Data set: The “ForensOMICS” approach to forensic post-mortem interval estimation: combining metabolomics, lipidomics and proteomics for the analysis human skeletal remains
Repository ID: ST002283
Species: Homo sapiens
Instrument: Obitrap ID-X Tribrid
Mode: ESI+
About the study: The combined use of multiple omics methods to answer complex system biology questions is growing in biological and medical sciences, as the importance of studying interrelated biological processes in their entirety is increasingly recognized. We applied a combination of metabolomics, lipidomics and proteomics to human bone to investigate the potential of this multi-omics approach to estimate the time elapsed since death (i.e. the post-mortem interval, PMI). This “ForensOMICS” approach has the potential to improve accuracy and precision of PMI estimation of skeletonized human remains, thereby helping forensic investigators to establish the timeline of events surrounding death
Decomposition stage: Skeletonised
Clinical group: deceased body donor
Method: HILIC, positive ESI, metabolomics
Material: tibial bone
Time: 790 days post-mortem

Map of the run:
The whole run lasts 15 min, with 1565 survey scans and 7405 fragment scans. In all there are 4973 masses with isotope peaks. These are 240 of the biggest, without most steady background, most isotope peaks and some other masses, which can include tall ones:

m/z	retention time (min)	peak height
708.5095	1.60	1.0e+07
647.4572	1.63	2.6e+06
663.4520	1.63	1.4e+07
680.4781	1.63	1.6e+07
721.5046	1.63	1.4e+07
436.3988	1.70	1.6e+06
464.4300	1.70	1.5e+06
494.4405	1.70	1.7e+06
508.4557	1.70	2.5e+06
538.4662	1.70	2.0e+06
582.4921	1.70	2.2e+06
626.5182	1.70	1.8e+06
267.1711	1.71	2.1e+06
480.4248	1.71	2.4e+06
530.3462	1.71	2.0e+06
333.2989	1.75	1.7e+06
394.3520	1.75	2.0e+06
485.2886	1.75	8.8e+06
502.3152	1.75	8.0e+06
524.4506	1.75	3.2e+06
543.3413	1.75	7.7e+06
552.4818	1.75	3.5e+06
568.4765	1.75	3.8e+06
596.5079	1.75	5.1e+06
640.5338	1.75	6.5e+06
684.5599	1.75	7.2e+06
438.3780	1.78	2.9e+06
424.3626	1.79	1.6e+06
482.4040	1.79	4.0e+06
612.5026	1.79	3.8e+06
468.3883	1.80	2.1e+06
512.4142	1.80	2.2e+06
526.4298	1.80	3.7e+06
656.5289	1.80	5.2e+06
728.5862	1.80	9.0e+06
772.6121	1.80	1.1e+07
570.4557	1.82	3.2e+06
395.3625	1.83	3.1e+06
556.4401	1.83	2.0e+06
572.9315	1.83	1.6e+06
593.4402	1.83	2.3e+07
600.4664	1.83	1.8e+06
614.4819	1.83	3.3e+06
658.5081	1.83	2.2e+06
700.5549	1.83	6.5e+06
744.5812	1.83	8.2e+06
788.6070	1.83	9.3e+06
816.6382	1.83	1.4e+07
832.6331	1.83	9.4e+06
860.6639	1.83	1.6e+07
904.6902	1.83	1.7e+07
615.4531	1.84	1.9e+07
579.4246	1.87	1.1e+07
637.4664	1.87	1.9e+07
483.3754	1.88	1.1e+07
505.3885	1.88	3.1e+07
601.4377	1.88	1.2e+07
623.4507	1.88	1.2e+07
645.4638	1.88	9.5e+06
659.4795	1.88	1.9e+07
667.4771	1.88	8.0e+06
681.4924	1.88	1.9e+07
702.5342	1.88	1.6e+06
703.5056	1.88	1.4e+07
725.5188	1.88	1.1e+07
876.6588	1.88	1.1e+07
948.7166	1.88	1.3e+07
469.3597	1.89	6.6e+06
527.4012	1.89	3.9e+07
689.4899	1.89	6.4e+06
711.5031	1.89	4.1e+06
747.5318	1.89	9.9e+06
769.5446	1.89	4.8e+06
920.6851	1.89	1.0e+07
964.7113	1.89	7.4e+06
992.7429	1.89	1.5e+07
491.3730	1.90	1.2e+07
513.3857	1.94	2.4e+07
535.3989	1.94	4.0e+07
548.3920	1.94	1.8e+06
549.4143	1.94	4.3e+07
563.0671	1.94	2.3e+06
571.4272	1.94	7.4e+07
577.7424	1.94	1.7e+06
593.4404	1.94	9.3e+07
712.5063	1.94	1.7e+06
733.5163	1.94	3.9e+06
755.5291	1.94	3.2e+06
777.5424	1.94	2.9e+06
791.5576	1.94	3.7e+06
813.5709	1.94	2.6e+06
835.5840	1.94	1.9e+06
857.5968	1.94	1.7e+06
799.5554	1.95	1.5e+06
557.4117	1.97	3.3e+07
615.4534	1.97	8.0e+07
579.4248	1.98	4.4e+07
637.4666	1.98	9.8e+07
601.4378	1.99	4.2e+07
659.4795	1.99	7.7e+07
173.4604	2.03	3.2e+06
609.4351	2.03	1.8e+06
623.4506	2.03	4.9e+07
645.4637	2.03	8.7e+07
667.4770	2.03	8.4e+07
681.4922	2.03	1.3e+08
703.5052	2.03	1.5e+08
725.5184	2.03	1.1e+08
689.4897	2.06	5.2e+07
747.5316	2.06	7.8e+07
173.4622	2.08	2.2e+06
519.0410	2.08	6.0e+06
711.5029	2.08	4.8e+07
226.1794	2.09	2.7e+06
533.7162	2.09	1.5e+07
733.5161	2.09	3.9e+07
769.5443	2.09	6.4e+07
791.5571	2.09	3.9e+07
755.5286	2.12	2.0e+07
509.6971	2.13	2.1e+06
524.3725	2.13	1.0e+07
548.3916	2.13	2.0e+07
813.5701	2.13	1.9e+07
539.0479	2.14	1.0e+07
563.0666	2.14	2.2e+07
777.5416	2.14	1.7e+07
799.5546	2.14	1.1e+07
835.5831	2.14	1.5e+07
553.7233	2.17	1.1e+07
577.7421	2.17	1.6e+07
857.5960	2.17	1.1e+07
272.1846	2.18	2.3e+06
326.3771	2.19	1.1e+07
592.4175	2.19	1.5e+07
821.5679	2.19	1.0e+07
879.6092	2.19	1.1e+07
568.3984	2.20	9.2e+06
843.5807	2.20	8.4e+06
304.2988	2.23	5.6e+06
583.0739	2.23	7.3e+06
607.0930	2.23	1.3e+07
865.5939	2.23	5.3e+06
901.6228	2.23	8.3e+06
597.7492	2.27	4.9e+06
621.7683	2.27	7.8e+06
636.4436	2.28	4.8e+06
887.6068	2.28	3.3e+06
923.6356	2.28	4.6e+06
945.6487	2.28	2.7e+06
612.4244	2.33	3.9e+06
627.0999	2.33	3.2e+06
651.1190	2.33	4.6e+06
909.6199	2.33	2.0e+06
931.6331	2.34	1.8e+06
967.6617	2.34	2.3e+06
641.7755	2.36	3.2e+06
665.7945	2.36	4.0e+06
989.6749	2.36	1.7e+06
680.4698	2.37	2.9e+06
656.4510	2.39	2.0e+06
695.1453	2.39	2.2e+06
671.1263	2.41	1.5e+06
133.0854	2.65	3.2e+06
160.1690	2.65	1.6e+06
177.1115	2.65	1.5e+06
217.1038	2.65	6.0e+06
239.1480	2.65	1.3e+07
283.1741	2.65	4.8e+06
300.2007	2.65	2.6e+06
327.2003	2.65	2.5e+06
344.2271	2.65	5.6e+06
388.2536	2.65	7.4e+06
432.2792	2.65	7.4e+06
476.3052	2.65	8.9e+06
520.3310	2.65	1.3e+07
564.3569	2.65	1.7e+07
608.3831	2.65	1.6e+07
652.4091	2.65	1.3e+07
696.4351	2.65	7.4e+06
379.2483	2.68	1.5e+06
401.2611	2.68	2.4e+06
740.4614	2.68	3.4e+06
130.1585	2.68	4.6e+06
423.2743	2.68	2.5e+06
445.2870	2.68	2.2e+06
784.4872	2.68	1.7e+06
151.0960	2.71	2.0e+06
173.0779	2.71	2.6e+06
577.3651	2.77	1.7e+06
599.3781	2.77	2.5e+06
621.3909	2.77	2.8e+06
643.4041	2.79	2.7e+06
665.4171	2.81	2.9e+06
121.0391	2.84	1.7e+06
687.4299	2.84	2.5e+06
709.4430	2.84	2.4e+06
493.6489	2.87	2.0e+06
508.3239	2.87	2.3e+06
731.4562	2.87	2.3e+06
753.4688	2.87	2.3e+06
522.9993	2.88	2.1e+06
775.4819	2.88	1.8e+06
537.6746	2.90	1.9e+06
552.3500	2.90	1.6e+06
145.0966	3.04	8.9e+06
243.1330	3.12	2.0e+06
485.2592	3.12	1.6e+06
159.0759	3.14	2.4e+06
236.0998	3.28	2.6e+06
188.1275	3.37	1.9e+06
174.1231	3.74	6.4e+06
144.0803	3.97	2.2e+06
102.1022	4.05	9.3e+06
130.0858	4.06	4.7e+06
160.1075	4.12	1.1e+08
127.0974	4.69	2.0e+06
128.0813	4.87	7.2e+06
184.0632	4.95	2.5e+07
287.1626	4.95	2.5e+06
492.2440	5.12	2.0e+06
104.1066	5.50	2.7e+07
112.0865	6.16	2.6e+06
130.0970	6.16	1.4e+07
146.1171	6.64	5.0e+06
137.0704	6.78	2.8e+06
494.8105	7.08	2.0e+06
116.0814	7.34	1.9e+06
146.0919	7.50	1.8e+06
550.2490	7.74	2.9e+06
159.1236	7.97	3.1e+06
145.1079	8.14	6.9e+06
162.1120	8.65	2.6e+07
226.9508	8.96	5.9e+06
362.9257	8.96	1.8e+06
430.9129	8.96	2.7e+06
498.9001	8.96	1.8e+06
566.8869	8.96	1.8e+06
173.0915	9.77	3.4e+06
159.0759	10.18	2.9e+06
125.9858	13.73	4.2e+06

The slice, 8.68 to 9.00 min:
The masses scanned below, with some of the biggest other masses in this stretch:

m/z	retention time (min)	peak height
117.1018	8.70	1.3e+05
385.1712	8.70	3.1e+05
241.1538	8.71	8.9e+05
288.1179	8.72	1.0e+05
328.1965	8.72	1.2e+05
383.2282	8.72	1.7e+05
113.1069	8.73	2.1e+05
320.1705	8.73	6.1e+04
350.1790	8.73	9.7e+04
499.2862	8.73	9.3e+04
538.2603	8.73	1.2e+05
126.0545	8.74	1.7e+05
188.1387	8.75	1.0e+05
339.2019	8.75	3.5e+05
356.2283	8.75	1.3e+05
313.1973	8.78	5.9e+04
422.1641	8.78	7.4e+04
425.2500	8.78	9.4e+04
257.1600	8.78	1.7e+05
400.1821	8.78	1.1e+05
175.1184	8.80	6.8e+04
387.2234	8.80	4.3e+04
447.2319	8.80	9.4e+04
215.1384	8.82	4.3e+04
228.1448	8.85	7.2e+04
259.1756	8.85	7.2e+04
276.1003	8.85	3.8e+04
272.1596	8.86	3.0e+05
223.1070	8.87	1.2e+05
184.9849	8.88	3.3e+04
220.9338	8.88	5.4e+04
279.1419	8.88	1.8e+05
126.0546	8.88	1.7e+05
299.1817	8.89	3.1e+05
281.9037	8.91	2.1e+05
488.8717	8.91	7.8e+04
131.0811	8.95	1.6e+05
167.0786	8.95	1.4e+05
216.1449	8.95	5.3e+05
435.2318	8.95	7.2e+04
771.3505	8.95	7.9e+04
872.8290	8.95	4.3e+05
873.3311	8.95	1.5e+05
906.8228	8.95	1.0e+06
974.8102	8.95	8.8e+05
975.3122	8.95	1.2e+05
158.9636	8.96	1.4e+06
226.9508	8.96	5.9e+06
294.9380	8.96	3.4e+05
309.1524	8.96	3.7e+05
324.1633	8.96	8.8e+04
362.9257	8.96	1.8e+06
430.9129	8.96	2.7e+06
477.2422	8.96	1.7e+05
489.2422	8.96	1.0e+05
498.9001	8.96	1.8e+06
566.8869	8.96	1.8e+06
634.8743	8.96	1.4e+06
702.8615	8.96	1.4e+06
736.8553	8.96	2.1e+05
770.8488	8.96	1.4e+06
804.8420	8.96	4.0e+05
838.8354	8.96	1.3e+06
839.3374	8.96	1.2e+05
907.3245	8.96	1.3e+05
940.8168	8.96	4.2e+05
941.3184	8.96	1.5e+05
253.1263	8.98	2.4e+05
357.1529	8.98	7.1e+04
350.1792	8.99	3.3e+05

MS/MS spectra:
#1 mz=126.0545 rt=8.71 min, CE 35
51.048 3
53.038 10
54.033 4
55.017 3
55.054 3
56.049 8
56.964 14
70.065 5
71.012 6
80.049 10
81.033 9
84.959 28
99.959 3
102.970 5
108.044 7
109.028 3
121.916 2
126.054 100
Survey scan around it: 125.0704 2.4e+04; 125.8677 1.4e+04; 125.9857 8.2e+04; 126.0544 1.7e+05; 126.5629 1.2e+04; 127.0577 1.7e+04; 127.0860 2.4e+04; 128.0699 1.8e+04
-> Ion formula C6H8NO2+; adduct and structure open. May be an in-source fragment. Confidence 0.98.
Assigned peaks: 126.054: precursor; 109.028: C6H5O2+ (NH3 lost); 108.044: C6H6NO+ (H2O lost); 81.033: C5H5O+ (CH3NO lost); 80.049: C5H6N+ (CH2O2 lost); 71.012: C3H3O2+ (C3H5N lost); 70.065: C4H8N+ (C2O2 lost); 56.049: C3H6N+ (C3H2O2 lost); 55.054: C4H7+ (C2HNO2 lost); 55.017: C3H3O+ (C3H5NO lost); 54.033: C3H4N+ (C3H4O2 lost); 53.038: C4H5+ (C2H3NO2 lost)

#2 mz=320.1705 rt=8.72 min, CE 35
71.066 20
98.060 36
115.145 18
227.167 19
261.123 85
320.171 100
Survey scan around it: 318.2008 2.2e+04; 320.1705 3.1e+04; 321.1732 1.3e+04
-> No confident match or formula.

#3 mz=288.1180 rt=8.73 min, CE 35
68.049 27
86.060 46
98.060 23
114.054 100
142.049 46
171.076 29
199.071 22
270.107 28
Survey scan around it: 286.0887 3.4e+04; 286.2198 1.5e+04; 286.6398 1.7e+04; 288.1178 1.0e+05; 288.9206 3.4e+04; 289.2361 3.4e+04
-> Likely formula C11H17N3O6 ([M+H]+, ion C11H18N3O6+). Confidence 0.82. Likely class: Carboxylic acids and derivatives.
Assigned peaks: 270.107: C11H16N3O5+ (H2O lost); 199.071: C8H11N2O4+ (C3H7NO2 lost); 171.076: C7H11N2O3+; 142.049: C6H8NO3+; 114.054: C5H8NO2+; 98.060: C5H8NO+; 86.060: C4H8NO+; 68.049: C4H6N+

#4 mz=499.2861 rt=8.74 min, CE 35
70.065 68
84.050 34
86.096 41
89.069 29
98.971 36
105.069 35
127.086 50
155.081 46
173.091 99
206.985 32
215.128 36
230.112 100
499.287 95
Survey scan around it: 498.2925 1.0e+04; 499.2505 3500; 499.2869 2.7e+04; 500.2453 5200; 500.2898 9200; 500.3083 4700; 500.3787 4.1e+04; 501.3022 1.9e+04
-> Tentative composition C22H39N6O7+. This scan alone may not settle the call. Confidence 0.72.
Chance of each structure for C22H38N6O7 [M+H]+: CC(NC(=O)C(NC(=O)CNC(=O)C(N)C(C)C)C(C)C)C(=O)N1CCCC1C(=O)NCC(=O)O: 0.21; none of these: 0.79
Assigned peaks: 499.287: precursor; 230.112: C9H16N3O4+; 173.091: C7H13N2O3+; 155.081: C7H11N2O2+; 127.086: C6H11N2O+; 105.069: C8H9+; 86.096: C5H12N+; 70.065: C4H8N+

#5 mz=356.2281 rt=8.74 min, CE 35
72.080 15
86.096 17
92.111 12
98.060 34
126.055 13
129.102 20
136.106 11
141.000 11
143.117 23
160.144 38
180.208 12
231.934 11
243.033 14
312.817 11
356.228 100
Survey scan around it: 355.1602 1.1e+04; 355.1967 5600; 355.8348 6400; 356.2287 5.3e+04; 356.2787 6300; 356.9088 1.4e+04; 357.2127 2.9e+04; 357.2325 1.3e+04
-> Ion formula C16H30N5O4+; adduct and structure open. Another ion of the same compound would help confirm this. Confidence 0.92.
Assigned peaks: 356.228: precursor; 160.144: C7H18N3O+; 143.117: C7H15N2O+; 129.102: C6H13N2O+; 126.055: C6H8NO2+; 98.060: C5H8NO+; 86.096: C5H12N+; 72.080: C4H10N+

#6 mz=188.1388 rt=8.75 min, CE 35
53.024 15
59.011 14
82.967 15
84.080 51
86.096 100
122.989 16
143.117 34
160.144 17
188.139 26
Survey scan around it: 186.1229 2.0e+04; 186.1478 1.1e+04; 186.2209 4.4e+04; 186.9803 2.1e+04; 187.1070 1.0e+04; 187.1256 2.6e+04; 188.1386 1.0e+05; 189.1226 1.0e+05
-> Likely formula C8H17N3O2 ([M+H]+, ion C8H18N3O2+). Confidence 0.87. Likely class: Carboxylic acids and derivatives.
Chance of each structure for C8H17N3O2 [M+H]+: NCCCCCNC(=O)CNC=O (in silico): 0.08; 2-amino-N-(5-formamidopentyl)acetamide, NCC(=O)NCCCCCNC=O: 0.07; none of these: 0.85
Assigned peaks: 188.139: precursor; 160.144: C7H18N3O+ (CO lost); 143.117: C7H15N2O+ (CH3NO lost); 86.096: C5H12N+; 84.080: C5H10N+

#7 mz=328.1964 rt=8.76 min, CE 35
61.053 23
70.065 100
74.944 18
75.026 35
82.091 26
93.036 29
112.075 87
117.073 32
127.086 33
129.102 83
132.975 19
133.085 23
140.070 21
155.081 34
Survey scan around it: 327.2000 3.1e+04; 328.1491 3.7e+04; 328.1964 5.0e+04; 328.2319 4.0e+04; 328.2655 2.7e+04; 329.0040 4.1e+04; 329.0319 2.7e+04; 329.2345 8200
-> Tentative composition C14H26N5O4+. Confidence 0.53. The spectrum may be mixed.
Assigned peaks: 155.081: C7H11N2O2+; 140.070: C7H10NO2+; 129.102: C6H13N2O+; 127.086: C6H11N2O+; 112.075: C6H10NO+; 70.065: C4H8N+

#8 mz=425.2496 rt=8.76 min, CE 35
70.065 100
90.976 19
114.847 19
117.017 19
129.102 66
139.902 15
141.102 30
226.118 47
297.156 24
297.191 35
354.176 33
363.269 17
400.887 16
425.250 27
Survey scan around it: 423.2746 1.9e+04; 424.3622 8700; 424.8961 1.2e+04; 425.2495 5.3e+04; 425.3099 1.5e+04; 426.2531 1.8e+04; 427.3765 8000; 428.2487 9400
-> Likely formula C19H32N6O5 ([M+H]+, ion C19H33N6O5+). This scan alone may not settle the call. Confidence 0.88.
Assigned peaks: 425.250: precursor; 354.176: C15H24N5O5+ (C4H9N lost); 297.191: C14H25N4O3+; 297.156: C15H23NO5+•; 226.118: C10H16N3O3+; 141.102: C7H13N2O+; 129.102: C6H13N2O+; 117.017: C4H5O4+; 70.065: C4H8N+

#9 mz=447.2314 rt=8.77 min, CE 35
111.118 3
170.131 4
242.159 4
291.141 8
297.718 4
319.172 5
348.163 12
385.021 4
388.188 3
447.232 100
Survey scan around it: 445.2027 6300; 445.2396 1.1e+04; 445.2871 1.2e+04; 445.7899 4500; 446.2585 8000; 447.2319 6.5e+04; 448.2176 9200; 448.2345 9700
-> Appears at about the same time as scan 8, and together they fit one molecule, C19H32N6O5, as [M+H]+ there and [M+Na]+ here. That would make the ion C19H32N6NaO5+.
Assigned peaks: 447.232: precursor; 348.163: C14H23N5NaO4+ (C5H9NO lost); 291.141: C12H20N4NaO3+; 242.159: C10H20N5O2+

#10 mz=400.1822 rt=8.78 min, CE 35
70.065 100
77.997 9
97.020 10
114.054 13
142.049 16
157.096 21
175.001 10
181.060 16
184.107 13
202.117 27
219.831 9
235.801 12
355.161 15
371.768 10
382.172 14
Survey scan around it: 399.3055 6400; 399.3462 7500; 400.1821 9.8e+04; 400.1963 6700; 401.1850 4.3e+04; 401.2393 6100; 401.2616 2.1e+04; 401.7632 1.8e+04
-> Mass differences fit H2O to 382.172, CH3NO to 355.161.

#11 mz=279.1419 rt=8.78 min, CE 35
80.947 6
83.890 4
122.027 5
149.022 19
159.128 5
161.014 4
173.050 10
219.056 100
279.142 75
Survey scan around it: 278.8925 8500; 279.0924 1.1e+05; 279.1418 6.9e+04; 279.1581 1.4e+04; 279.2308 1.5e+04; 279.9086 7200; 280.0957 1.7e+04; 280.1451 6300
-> Ion formula C11H20N4NaO3+; adduct and structure open. Another ion of the same compound would help confirm this. The spectrum may be mixed.

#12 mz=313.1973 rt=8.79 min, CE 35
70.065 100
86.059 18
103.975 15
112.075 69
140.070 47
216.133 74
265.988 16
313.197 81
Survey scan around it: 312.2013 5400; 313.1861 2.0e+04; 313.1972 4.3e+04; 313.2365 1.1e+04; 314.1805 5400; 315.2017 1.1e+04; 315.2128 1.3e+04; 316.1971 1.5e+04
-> No confident match or formula.

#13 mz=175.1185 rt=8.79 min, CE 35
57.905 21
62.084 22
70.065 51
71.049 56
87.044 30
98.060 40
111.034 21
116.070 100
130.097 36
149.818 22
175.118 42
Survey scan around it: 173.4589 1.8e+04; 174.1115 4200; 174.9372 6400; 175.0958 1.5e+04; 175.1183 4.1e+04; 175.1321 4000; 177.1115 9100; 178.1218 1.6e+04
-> Tentatively Arginine, NC(N)=NCCCC(N)C(=O)O (C6H14N4O2, [M+H]+). Confidence 0.56.
Chance of each structure for C6H14N4O2 [M+H]+: Arginine, NC(N)=NCCCC(N)C(=O)O: 0.56; 5-amino-5-(diaminomethylideneamino)pentanoic acid, NC(N)=NC(N)CCCC(=O)O: 0.04; none of these: 0.40
Assigned peaks: 175.118: precursor; 130.097: C5H12N3O+ (CH3NO lost); 116.070: C5H10NO2+ (CH5N3 lost); 98.060: C5H8NO+ (CH7N3O lost); 87.044: C4H7O2+ (C2H8N4 lost); 71.049: C4H7O+; 70.065: C4H8N+

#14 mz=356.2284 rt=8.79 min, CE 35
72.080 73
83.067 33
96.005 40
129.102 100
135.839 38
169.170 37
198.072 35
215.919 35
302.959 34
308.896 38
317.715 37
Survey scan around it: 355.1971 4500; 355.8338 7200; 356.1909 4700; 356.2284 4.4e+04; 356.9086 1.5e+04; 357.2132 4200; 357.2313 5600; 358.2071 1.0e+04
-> Ion formula C16H30N5O4+; adduct and structure open. Another ion of the same compound would help confirm this. Some main peaks are unassigned, so the spectrum may be mixed.

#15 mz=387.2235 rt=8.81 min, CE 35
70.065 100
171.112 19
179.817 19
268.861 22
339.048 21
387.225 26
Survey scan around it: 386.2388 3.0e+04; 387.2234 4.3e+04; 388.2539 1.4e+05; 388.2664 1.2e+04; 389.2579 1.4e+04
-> Likely formula C17H30N4O6 ([M+H]+, ion C17H31N4O6+). Confidence 0.92. Likely class: Polypeptides. This scan alone may not settle the call.
Assigned peaks: 387.225: precursor; 171.112: C8H15N2O2+; 70.065: C4H8N+

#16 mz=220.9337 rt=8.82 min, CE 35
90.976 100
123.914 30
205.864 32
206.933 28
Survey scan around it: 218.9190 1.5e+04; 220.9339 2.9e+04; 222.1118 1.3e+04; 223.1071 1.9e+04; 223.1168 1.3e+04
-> Reads as inorganic or metal-containing ion. Confidence 0.65.

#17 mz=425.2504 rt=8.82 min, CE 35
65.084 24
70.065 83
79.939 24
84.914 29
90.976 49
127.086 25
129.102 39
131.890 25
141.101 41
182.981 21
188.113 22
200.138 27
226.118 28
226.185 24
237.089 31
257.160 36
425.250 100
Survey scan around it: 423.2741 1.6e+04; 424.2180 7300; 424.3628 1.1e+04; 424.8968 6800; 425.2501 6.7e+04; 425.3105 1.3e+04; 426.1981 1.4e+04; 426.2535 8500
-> Likely formula C19H32N6O5 ([M+H]+, ion C19H33N6O5+). This scan alone may not settle the call. Confidence 0.87.
Assigned peaks: 425.250: precursor; 257.160: C11H21N4O3+; 226.118: C10H16N3O3+; 200.138: C9H18N3O2+; 188.113: C6H14N5O2+; 141.101: C7H13N2O+; 129.102: C6H13N2O+; 127.086: C6H11N2O+; 70.065: C4H8N+

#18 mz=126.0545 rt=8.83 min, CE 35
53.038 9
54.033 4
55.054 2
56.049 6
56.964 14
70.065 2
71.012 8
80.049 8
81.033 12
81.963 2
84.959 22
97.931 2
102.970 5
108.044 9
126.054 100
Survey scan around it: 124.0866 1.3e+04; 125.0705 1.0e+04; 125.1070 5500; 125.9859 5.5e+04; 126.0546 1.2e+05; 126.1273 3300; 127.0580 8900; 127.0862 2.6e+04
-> Ion formula C6H8NO2+; adduct and structure open. May be an in-source fragment. Confidence 0.98.
Assigned peaks: 126.054: precursor; 108.044: C6H6NO+ (H2O lost); 81.033: C5H5O+ (CH3NO lost); 80.049: C5H6N+ (CH2O2 lost); 71.012: C3H3O2+ (C3H5N lost); 70.065: C4H8N+ (C2O2 lost); 56.049: C3H6N+ (C3H2O2 lost); 55.054: C4H7+ (C2HNO2 lost); 54.033: C3H4N+ (C3H4O2 lost); 53.038: C4H5+ (C2H3NO2 lost)

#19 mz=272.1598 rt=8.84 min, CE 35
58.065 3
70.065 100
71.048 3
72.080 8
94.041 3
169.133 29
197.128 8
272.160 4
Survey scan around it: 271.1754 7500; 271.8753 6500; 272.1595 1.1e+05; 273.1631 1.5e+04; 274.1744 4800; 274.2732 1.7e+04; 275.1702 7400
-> Likely Pro-Val-Gly, CC(C)C(NC(=O)C1CCCN1)C(=O)NCC(=O)O or a close isomer (C12H21N3O4, [M+H]+). Confidence 0.80. Likely class: Carboxylic acids and derivatives.
Assigned peaks: 272.160: precursor; 197.128: C10H17N2O2+ (C2H5NO2 lost); 169.133: C9H17N2O+; 72.080: C4H10N+; 70.065: C4H8N+

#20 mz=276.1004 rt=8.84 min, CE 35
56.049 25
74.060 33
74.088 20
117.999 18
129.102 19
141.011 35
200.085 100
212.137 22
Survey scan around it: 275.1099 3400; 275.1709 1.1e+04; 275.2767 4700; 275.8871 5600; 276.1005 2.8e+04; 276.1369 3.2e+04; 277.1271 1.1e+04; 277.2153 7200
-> Tentative composition C10H18N3O4S+. Confidence 0.57. The spectrum may be mixed.
Assigned peaks: 212.137: C10H18N3O2+ (O2S lost); 200.085: C8H14N3OS+ (C2H4O3 lost); 141.011: C5H5N2OS+; 129.102: C6H13N2O+; 74.060: C3H8NO+; 56.049: C3H6N+

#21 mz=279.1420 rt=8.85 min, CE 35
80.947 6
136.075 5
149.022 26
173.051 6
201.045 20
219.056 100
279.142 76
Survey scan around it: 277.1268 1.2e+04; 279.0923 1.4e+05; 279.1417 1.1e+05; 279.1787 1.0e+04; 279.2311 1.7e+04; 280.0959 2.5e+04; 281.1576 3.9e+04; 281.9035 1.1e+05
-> Ion formula C11H20N4NaO3+; adduct and structure open. Another ion of the same compound would help confirm this. The spectrum may be mixed.

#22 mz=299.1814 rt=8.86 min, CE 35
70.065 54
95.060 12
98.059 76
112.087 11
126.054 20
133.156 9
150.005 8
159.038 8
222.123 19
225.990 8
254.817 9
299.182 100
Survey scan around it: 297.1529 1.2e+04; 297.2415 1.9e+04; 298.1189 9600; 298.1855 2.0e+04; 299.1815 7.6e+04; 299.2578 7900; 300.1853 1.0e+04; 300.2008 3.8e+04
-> Likely formula C12H22N6O3 ([M+H]+, ion C12H23N6O3+). Confidence 0.89. Likely class: Carboxylic acids and derivatives.
Chance of each structure for C12H22N6O3 [M+H]+: NC(=O)C(CCCN=C(N)N)NC(=O)CN1CCCC1=O (in silico): 0.09; NC(=O)C(CCCN=C(N)N)NC(=O)C1CCCN1C=O (in silico): 0.05; none of these: 0.86
Assigned peaks: 299.182: precursor; 222.123: C11H16N3O2+ (CH7N3O lost); 126.054: C6H8NO2+; 112.087: C5H10N3+; 98.059: C5H8NO+; 95.060: C5H7N2+; 70.065: C4H8N+

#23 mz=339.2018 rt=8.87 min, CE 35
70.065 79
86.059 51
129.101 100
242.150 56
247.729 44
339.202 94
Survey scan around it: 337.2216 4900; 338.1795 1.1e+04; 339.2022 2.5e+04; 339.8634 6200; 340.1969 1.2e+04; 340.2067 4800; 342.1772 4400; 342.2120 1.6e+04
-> Likely formula C16H26N4O4 ([M+H]+, ion C16H27N4O4+). Confidence 0.85.
Assigned peaks: 339.202: precursor; 242.150: C11H20N3O3+ (C5H7NO lost); 129.101: C6H13N2O+; 86.059: C4H8NO+; 70.065: C4H8N+

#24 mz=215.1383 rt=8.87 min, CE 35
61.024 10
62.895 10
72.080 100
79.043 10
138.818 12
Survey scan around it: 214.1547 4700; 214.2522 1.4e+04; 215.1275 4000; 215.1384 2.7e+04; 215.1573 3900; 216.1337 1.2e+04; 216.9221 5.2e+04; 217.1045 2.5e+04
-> Likely formula C10H18N2O3 ([M+H]+, ion C10H19N2O3+). Confidence 0.79.
Assigned peaks: 72.080: C4H10N+

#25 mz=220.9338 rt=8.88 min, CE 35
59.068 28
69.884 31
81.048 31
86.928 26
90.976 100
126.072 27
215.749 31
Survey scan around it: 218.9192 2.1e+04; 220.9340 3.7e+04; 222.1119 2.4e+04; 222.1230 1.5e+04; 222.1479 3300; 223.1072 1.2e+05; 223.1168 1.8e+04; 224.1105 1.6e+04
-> Reads as inorganic or metal-containing ion. Confidence 0.65.

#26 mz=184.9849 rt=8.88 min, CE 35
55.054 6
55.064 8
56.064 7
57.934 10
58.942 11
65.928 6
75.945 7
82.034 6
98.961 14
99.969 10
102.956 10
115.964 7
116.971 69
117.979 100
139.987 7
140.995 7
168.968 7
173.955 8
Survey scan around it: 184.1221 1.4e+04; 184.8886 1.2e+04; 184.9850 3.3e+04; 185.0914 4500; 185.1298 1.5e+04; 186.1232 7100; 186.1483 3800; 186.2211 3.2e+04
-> Reads as inorganic or metal-containing ion. Confidence 0.80.

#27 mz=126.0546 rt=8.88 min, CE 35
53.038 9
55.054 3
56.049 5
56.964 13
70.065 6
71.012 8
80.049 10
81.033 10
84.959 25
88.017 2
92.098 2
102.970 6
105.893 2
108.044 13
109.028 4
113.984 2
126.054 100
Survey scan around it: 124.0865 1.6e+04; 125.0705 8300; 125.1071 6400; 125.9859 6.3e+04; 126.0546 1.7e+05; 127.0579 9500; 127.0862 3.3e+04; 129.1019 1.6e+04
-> Ion formula C6H8NO2+; adduct and structure open. May be an in-source fragment. Confidence 0.98.
Assigned peaks: 126.054: precursor; 109.028: C6H5O2+ (NH3 lost); 108.044: C6H6NO+ (H2O lost); 81.033: C5H5O+ (CH3NO lost); 80.049: C5H6N+ (CH2O2 lost); 71.012: C3H3O2+ (C3H5N lost); 70.065: C4H8N+ (C2O2 lost); 56.049: C3H6N+ (C3H2O2 lost); 55.054: C4H7+ (C2HNO2 lost); 53.038: C4H5+ (C2H3NO2 lost)

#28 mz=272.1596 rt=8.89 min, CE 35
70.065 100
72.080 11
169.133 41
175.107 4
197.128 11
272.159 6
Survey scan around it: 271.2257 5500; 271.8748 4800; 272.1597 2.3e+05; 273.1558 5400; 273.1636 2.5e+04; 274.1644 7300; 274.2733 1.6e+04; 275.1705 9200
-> Likely Pro-Val-Gly, CC(C)C(NC(=O)C1CCCN1)C(=O)NCC(=O)O or a close isomer (C12H21N3O4, [M+H]+). Confidence 0.80. Likely class: Carboxylic acids and derivatives.
Assigned peaks: 272.159: precursor; 197.128: C10H17N2O2+ (C2H5NO2 lost); 169.133: C9H17N2O+; 72.080: C4H10N+; 70.065: C4H8N+

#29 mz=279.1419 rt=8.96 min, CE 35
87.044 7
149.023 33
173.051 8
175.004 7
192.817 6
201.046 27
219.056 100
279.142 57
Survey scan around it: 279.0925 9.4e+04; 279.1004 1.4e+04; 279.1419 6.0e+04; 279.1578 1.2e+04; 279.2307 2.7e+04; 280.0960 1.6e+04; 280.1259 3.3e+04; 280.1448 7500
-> Ion formula C11H20N4NaO3+; adduct and structure open. Another ion of the same compound would help confirm this. The spectrum may be mixed.

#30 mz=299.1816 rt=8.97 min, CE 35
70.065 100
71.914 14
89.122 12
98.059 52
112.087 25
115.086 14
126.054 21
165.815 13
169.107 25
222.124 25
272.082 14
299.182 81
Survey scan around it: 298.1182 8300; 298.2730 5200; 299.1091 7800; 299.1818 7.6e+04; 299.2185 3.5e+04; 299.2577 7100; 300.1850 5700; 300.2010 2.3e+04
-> Likely formula C12H22N6O3 ([M+H]+, ion C12H23N6O3+). Confidence 0.87. Likely class: Carboxylic acids and derivatives. This scan alone may not settle the call.
Chance of each structure for C12H22N6O3 [M+H]+: NC(=O)C(CCCN=C(N)N)NC(=O)CN1CCCC1=O (in silico): 0.07; NC(=O)C(CCCN=C(N)N)NC(=O)C1CCCN1C=O (in silico): 0.04; none of these: 0.89
Assigned peaks: 299.182: precursor; 169.107: C7H13N4O+; 126.054: C6H8NO2+; 115.086: C5H11N2O+; 112.087: C5H10N3+; 98.059: C5H8NO+; 70.065: C4H8N+

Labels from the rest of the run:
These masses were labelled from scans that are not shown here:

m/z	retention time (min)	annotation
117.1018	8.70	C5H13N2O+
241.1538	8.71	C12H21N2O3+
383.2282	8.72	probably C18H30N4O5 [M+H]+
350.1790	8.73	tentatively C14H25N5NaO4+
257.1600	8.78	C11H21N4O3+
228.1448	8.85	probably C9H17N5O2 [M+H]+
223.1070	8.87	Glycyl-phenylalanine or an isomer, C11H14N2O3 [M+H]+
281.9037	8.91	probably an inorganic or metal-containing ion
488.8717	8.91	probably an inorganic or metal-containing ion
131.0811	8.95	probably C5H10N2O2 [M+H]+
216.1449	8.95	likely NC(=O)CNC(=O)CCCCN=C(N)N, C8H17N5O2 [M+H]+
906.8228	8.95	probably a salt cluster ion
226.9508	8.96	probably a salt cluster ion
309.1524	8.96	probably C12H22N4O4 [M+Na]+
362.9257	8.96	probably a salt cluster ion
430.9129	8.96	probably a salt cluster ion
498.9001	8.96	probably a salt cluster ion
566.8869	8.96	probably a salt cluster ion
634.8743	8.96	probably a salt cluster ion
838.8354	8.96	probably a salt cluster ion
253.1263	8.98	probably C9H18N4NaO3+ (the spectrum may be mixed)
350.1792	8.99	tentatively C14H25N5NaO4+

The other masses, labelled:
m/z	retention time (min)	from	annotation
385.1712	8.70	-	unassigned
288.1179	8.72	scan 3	probably C11H17N3O6 [M+H]+
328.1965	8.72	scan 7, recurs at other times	tentatively C14H26N5O4+ (the spectrum may be mixed) (perhaps background, or a peak's tail)
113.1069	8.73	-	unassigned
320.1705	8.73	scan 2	unassigned
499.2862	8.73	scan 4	tentatively C22H39N6O7+
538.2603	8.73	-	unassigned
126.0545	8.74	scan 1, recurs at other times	C6H8NO2+ (perhaps background, or a peak's tail)
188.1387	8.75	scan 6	probably C8H17N3O2 [M+H]+
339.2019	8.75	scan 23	probably C16H26N4O4 [M+H]+
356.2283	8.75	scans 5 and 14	probably C16H30N5O4+
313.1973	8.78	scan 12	unassigned
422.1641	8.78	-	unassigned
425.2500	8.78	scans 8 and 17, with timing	probably [M+H]+ of the molecule that gives 447.2319 (C19H32N6O5)
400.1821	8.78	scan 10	unassigned
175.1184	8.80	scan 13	tentatively Arginine, C6H14N4O2 [M+H]+
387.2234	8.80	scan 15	probably C17H30N4O6 [M+H]+
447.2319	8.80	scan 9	probably C19H32N6O5 [M+Na]+
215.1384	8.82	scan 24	probably C10H18N2O3 [M+H]+
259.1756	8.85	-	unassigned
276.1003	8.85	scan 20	tentatively C10H18N3O4S+ (the spectrum may be mixed)
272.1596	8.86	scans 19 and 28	likely Pro-Val-Gly or an isomer, C12H21N3O4 [M+H]+
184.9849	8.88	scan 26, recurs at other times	probably an inorganic or metal-containing ion (perhaps background, or a peak's tail)
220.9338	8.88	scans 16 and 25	probably an inorganic or metal-containing ion
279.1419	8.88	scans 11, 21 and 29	probably C11H20N4NaO3+ (the spectrum may be mixed)
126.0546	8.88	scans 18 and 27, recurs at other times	C6H8NO2+ (perhaps background, or a peak's tail)
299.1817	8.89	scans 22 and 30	probably C12H22N6O3 [M+H]+
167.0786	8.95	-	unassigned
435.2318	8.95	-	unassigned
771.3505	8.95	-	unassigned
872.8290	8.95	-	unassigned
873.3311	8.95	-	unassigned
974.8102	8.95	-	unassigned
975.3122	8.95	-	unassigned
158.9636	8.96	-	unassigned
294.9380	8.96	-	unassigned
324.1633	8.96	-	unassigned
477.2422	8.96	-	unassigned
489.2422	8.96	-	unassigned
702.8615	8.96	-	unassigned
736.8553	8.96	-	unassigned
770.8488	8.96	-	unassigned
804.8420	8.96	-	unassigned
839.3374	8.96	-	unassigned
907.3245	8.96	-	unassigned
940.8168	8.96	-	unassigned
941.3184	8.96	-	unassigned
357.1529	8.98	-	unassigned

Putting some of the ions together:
- At 8.80 min, 2 masses probably come from one molecule, C19H32N6O5: 447.2319 [M+Na]+ and 425.2500 [M+H]+.